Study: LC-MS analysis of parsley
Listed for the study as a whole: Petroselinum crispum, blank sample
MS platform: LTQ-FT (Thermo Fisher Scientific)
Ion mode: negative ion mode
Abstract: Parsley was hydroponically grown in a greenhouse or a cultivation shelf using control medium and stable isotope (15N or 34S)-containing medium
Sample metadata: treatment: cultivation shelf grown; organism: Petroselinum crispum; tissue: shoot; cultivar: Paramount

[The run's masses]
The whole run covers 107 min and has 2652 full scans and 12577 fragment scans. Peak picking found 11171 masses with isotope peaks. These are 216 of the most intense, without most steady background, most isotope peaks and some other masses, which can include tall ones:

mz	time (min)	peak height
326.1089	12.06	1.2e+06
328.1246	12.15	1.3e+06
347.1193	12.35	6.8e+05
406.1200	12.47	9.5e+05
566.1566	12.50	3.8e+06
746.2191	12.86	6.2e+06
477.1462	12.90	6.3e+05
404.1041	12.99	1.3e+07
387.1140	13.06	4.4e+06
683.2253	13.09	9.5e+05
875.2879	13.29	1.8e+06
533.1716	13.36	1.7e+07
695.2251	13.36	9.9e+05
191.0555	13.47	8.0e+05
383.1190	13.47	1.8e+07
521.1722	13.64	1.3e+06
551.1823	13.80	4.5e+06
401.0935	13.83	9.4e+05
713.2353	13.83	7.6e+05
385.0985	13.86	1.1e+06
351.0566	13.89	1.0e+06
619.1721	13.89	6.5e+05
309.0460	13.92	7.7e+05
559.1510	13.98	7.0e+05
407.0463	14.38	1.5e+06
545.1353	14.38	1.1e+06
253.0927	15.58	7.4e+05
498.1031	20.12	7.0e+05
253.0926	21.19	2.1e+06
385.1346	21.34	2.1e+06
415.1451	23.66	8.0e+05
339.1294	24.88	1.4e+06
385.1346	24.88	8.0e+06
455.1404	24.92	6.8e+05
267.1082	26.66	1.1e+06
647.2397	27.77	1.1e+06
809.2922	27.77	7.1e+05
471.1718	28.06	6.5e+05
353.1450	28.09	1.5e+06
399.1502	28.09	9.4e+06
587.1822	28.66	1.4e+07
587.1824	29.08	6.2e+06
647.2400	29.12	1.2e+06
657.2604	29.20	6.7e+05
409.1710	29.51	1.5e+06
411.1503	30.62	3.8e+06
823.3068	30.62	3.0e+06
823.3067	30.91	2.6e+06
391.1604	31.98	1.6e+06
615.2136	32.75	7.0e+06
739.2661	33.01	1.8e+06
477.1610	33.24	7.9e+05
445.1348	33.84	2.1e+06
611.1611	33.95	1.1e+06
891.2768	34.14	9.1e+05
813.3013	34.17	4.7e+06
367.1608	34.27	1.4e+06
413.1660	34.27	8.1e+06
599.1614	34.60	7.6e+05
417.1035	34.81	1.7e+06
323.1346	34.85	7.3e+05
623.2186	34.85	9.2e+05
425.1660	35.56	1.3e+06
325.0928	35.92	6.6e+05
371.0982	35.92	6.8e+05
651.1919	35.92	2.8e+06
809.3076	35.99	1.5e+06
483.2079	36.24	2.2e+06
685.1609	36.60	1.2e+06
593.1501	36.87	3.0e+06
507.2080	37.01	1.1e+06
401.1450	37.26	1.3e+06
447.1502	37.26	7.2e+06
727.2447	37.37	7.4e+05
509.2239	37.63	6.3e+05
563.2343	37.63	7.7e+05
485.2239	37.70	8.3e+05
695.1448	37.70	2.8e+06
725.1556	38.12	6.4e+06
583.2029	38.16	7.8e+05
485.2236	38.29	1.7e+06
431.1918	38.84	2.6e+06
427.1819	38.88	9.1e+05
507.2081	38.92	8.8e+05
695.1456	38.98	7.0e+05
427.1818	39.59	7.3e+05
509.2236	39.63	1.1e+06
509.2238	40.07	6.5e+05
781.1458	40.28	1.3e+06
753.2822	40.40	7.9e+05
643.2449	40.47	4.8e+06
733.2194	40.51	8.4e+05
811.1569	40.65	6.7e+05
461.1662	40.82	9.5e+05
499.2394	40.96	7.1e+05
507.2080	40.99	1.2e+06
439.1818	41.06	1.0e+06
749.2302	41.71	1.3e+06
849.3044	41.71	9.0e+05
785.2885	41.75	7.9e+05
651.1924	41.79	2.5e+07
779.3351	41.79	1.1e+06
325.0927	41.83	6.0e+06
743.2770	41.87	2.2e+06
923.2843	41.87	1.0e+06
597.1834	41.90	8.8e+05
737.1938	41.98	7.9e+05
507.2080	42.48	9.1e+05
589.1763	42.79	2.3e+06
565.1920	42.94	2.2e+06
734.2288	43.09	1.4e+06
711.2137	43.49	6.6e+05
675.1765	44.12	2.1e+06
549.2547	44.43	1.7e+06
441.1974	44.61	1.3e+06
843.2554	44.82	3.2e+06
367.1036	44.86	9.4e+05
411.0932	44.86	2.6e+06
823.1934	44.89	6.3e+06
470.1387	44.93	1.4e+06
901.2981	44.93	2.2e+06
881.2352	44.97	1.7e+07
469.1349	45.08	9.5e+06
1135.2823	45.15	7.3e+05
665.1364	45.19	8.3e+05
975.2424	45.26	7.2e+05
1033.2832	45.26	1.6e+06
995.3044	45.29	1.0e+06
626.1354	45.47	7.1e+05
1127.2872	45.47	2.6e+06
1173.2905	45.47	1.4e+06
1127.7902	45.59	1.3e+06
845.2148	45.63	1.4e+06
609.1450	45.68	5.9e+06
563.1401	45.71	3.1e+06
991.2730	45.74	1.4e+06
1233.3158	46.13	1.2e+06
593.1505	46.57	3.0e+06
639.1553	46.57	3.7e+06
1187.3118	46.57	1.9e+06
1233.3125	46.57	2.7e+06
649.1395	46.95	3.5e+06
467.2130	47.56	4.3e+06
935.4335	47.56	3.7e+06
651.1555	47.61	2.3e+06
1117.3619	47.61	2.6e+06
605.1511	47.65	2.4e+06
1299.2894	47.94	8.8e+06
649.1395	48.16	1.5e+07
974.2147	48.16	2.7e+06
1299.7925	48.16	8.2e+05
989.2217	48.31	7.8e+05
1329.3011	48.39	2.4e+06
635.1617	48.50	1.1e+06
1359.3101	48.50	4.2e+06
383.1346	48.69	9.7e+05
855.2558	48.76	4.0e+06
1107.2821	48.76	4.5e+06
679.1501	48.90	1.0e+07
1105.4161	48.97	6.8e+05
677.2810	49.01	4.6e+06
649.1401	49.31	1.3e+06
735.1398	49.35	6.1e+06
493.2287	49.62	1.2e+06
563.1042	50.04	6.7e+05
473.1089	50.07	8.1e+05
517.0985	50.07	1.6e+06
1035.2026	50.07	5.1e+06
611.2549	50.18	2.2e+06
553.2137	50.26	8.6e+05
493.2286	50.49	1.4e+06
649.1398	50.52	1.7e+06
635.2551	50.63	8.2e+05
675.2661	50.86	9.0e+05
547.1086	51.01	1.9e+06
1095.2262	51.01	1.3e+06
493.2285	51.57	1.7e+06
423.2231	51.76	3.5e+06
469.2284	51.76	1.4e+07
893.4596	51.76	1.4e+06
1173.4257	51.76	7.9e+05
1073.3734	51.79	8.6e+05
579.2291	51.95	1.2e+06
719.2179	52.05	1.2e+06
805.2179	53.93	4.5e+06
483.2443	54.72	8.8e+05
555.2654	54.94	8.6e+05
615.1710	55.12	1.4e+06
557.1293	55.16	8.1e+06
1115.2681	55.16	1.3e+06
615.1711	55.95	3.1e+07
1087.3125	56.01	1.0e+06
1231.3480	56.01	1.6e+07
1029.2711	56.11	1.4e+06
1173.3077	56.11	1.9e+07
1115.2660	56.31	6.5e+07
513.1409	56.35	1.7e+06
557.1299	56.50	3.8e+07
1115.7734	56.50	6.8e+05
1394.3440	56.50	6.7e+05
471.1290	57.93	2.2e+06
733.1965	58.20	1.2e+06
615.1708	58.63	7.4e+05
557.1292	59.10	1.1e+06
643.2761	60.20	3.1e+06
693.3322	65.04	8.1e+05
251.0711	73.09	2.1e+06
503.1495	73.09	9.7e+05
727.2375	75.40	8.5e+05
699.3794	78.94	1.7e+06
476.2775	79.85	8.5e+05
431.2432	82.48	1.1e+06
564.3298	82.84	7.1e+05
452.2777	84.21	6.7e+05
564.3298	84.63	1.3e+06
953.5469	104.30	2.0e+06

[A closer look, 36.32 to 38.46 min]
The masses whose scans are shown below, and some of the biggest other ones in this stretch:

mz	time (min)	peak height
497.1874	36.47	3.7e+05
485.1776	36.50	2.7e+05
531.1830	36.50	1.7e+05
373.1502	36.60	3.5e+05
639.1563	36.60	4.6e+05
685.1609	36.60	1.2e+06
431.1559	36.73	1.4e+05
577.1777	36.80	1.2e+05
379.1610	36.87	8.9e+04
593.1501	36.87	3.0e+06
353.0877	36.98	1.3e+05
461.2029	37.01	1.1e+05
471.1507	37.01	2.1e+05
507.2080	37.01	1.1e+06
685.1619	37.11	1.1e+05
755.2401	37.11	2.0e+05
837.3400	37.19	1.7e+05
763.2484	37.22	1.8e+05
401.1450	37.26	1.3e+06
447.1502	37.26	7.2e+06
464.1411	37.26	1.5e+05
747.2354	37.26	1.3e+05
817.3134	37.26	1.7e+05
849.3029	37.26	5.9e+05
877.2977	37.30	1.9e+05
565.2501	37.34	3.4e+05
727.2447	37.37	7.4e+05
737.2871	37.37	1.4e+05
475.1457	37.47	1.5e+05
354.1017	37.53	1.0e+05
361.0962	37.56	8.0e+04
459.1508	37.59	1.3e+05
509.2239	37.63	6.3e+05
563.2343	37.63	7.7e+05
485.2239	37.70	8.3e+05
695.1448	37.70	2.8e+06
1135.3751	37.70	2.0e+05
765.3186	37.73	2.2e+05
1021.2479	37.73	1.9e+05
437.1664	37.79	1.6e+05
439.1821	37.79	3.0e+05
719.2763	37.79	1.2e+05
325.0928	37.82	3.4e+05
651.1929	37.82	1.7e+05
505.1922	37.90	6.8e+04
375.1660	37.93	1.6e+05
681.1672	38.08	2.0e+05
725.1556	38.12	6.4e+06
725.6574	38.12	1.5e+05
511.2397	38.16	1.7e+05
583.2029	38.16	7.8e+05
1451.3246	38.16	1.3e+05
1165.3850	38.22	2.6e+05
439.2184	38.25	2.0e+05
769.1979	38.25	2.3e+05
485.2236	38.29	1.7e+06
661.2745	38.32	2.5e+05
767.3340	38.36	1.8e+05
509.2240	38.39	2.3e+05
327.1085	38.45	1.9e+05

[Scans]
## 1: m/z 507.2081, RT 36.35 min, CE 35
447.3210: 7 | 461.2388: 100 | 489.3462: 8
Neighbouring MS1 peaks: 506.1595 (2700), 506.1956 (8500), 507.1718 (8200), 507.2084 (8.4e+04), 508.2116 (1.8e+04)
Best ion formula, uncertain: C22H35O13-. A better scan would help confirm this. Some main peaks are unassigned, so the spectrum may be mixed.

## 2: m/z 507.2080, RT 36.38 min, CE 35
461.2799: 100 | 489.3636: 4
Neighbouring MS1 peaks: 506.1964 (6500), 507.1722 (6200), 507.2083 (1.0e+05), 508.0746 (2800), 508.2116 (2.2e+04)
Best ion formula, uncertain: C22H35O13-. Some main peaks are unassigned, so the spectrum may be mixed.

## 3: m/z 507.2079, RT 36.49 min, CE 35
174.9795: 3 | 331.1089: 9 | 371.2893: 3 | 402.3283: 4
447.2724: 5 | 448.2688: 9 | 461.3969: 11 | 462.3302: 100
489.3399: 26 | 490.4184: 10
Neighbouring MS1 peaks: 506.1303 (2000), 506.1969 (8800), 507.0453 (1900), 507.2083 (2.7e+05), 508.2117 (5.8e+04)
Best ion formula, uncertain: C22H35O13-. A better scan would help confirm this. Some main peaks are unassigned, so the spectrum may be mixed.

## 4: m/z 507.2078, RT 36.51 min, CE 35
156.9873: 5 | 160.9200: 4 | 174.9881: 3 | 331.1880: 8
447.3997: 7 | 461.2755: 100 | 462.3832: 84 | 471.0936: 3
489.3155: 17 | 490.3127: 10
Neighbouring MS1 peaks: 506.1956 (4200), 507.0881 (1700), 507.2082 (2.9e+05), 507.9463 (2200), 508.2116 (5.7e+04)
Best ion formula, uncertain: C22H35O13-. A better scan would help confirm this. Some main peaks are unassigned, so the spectrum may be mixed.

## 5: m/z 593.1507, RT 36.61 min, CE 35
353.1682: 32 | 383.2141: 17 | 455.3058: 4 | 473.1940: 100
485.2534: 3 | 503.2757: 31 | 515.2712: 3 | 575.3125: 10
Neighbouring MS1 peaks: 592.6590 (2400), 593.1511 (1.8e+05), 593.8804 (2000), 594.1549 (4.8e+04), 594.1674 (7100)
Best ion formula, uncertain: C27H29O15-. A better scan would help confirm this. Some main peaks are unassigned, so the spectrum may be mixed.

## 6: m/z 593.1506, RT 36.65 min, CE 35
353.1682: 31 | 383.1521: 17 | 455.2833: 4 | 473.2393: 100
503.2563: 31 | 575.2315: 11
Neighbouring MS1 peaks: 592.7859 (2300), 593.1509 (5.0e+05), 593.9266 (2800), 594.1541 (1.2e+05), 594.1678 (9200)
Best ion formula, uncertain: C27H29O15-. Some main peaks are unassigned, so the spectrum may be mixed.

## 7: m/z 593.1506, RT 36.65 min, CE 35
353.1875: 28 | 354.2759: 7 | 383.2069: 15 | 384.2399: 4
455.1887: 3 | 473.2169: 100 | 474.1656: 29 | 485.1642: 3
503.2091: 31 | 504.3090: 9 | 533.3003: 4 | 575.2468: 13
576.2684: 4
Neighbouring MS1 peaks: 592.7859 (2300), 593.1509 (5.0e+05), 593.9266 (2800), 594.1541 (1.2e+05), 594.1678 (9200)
Best ion formula, uncertain: C27H29O15-. A better scan would help confirm this. Some main peaks are unassigned, so the spectrum may be mixed.

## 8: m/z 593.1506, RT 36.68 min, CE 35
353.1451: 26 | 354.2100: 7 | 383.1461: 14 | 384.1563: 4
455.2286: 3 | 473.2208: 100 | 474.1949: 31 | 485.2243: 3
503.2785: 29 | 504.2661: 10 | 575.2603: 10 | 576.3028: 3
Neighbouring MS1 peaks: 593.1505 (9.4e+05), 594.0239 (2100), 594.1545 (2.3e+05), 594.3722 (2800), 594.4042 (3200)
Best ion formula, uncertain: C27H29O15-. Some main peaks are unassigned, so the spectrum may be mixed.

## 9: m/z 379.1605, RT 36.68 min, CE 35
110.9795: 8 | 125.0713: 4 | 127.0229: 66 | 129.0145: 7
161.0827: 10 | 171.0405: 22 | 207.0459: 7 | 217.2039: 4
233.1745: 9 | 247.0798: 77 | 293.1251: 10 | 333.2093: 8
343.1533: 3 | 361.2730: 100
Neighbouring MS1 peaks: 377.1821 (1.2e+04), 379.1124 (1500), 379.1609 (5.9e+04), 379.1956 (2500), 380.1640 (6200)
Best ion formula, uncertain: C16H27O10-. Some main peaks are unassigned, so the spectrum may be mixed.

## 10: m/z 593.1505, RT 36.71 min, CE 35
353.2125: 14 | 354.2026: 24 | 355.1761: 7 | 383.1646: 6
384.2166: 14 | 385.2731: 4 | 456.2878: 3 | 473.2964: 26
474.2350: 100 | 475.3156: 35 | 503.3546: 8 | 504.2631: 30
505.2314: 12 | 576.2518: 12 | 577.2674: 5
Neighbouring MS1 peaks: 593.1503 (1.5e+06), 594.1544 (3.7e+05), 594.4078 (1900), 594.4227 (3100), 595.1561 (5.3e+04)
Best ion formula, uncertain: C27H29O15-. Some main peaks are unassigned, so the spectrum may be mixed.

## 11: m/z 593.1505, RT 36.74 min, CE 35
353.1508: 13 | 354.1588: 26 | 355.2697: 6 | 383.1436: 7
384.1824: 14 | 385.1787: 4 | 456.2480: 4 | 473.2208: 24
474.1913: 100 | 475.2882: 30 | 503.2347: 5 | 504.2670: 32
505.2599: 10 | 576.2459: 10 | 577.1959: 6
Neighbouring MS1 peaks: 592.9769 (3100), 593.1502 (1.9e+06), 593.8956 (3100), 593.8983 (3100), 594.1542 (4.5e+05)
Best ion formula, uncertain: C27H29O15-. A better scan would help confirm this. Some main peaks are unassigned, so the spectrum may be mixed.

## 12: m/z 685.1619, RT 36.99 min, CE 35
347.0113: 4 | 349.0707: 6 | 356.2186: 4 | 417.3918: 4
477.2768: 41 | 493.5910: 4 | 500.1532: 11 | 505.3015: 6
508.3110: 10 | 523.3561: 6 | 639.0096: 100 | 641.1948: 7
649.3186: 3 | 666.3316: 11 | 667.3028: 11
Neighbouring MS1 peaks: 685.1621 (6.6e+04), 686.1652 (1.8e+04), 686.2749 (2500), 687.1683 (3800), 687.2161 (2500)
Best ion formula, uncertain: C29H33O19-. Some main peaks are unassigned, so the spectrum may be mixed.

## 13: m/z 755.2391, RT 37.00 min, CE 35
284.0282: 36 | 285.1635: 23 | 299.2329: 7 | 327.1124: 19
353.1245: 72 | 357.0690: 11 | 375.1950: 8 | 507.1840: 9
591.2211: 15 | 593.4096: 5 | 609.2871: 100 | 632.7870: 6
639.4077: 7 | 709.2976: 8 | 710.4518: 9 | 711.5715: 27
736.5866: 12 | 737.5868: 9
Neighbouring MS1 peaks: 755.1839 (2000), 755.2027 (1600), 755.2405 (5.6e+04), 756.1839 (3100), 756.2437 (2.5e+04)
Tentative formulas, best first: C45H37F2N2O5S- 0.19. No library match.

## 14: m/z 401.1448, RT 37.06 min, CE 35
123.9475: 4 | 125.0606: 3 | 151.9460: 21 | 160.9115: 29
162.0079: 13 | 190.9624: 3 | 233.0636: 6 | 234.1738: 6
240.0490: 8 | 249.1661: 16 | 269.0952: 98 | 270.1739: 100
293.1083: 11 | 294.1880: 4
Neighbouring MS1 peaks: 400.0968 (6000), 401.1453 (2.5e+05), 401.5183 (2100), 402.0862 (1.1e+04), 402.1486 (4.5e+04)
Tentative formulas, best first: C20H22FN4O2S- 0.90. If right, neutral C20H23FN4O2S, [M-H]-. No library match.

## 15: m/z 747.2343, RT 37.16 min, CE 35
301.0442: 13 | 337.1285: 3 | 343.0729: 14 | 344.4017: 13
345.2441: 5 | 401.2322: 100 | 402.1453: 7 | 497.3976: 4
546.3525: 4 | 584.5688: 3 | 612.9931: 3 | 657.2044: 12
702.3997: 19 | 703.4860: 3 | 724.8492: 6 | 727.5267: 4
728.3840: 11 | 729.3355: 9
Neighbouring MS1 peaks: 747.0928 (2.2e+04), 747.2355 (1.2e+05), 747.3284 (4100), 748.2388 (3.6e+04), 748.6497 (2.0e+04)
Best ion formula, uncertain: C32H43O20-.
Assigned peaks:
  m/z 657.2044 C29H37O17- (C3H6O3 lost)
  m/z 401.2322 C24H33O5-
  m/z 345.2441 C22H33O3-

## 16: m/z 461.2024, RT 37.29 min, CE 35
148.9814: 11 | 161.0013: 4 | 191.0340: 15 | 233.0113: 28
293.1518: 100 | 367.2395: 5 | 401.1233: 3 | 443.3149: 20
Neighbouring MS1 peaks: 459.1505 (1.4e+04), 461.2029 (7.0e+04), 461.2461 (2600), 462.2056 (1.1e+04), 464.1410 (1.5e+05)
The ion is C21H33O11-. A better scan would help confirm this.

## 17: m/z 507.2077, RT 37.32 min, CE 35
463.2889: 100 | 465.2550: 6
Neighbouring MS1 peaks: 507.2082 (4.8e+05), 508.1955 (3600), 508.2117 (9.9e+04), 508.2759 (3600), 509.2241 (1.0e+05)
The ion is C22H35O13-. A better scan would help confirm this. Some main peaks are unassigned, so the spectrum may be mixed.

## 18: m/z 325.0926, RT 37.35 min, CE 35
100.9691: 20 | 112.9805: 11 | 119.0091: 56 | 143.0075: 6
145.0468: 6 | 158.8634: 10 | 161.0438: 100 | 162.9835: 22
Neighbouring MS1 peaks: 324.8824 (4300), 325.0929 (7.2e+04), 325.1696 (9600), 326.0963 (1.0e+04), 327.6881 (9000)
Best ion formula, uncertain: C15H17O8-. Some main peaks are unassigned, so the spectrum may be mixed.

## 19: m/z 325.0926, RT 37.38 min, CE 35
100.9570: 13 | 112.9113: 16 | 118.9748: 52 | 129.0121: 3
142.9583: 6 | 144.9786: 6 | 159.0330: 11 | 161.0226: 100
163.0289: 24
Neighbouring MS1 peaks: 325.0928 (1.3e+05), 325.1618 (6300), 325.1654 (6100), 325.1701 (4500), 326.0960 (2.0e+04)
Best ion formula, uncertain: C15H17O8-. Some main peaks are unassigned, so the spectrum may be mixed.

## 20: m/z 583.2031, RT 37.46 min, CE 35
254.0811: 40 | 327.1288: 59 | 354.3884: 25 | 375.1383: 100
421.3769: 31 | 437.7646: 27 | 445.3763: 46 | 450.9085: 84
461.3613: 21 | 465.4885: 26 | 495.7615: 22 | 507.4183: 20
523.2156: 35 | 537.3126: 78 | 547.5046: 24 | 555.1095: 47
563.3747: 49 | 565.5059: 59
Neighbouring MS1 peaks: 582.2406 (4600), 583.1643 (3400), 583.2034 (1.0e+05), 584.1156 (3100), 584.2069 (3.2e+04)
Best ion formula, uncertain: C27H35O14-. Some main peaks are unassigned, so the spectrum may be mixed.

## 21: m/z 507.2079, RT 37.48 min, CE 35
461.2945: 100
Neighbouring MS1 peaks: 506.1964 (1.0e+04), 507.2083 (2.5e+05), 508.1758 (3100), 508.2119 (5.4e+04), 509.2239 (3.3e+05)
The ion is C22H35O13-. A better scan would help confirm this. Some main peaks are unassigned, so the spectrum may be mixed.

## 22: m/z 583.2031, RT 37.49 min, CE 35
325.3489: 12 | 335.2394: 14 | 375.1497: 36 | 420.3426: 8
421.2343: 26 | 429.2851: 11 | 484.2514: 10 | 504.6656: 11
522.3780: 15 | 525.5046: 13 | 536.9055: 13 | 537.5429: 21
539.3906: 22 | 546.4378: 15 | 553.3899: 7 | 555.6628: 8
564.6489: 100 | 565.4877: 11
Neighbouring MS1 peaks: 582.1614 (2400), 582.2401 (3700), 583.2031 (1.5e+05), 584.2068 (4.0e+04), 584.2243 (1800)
Best ion formula, uncertain: C27H35O14-. Some main peaks are unassigned, so the spectrum may be mixed.

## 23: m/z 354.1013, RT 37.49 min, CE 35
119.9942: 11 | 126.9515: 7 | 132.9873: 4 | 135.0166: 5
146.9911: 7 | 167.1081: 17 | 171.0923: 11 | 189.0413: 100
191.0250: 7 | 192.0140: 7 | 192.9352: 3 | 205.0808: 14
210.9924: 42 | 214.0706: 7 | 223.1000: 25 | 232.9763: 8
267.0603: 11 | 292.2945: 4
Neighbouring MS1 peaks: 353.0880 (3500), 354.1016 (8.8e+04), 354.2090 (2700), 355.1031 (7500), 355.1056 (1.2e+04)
No confident formula. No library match.

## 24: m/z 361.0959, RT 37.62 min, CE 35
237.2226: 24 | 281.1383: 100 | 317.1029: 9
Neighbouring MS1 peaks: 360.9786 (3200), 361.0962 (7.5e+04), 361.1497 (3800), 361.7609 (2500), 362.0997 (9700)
Best ion formula, uncertain: C15H21O8S-.
Assigned peaks:
  m/z 281.1383 C15H21O5- (SO3 lost)

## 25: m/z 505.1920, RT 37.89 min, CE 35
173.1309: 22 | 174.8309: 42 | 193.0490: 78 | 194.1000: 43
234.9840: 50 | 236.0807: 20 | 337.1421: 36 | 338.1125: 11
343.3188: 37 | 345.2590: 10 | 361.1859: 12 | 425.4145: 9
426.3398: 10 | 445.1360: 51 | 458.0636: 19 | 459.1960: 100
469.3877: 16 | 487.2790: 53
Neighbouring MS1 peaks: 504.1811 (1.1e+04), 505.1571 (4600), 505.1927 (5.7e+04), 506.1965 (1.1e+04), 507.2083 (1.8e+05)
Best ion formula, uncertain: C22H33O13-. A better scan would help confirm this. Some main peaks are unassigned, so the spectrum may be mixed.

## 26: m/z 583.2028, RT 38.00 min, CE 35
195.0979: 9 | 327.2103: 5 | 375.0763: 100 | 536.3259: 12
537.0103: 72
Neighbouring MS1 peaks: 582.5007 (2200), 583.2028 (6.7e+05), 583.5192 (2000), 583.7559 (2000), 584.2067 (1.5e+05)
Best ion formula, uncertain: C27H35O14-. A better scan would help confirm this.

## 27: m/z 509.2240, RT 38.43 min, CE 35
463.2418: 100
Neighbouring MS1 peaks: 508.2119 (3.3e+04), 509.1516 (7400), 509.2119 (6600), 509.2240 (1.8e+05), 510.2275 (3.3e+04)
Best ion formula, uncertain: C22H37O13-. Another ion of the same compound would help confirm this. Some main peaks are unassigned, so the spectrum may be mixed.

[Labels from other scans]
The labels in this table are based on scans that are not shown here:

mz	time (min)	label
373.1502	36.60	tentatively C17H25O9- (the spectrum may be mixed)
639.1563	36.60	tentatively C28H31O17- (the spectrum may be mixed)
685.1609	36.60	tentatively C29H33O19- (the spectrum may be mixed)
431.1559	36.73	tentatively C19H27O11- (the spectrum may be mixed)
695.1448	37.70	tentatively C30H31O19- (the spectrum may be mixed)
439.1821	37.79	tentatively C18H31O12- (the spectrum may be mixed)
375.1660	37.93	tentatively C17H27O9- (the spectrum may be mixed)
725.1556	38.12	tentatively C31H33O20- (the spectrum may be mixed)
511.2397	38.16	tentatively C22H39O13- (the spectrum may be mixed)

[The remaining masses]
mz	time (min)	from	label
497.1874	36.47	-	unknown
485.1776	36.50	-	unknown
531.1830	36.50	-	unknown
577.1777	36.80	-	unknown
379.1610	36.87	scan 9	tentatively C16H27O10- (the spectrum may be mixed)
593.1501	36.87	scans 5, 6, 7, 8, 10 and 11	tentatively C27H29O15- (the spectrum may be mixed)
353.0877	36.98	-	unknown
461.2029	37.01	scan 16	probably C21H33O11-
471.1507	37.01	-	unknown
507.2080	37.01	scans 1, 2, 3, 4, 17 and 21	tentatively C22H35O13- (the spectrum may be mixed)
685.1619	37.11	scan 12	tentatively C29H33O19- (the spectrum may be mixed)
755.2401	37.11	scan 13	unknown
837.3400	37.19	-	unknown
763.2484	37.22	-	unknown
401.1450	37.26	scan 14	unknown
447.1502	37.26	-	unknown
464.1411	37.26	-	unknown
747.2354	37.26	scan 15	tentatively C32H43O20-
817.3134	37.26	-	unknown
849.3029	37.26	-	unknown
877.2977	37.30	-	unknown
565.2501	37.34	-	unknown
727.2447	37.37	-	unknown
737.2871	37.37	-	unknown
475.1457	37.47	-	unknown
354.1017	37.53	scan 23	unknown
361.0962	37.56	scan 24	tentatively C15H21O8S-
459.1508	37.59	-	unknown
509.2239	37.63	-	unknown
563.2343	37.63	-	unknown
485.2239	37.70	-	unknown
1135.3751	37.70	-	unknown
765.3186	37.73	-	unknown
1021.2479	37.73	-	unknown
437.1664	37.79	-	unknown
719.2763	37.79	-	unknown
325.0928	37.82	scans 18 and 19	tentatively C15H17O8- (the spectrum may be mixed)
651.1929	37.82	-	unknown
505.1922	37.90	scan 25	tentatively C22H33O13- (the spectrum may be mixed)
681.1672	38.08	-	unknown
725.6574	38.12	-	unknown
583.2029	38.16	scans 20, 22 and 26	tentatively C27H35O14- (the spectrum may be mixed)
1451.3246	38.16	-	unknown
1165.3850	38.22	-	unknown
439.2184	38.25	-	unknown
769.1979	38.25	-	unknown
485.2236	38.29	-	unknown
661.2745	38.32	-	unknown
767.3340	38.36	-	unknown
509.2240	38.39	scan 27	tentatively C22H37O13- (the spectrum may be mixed)
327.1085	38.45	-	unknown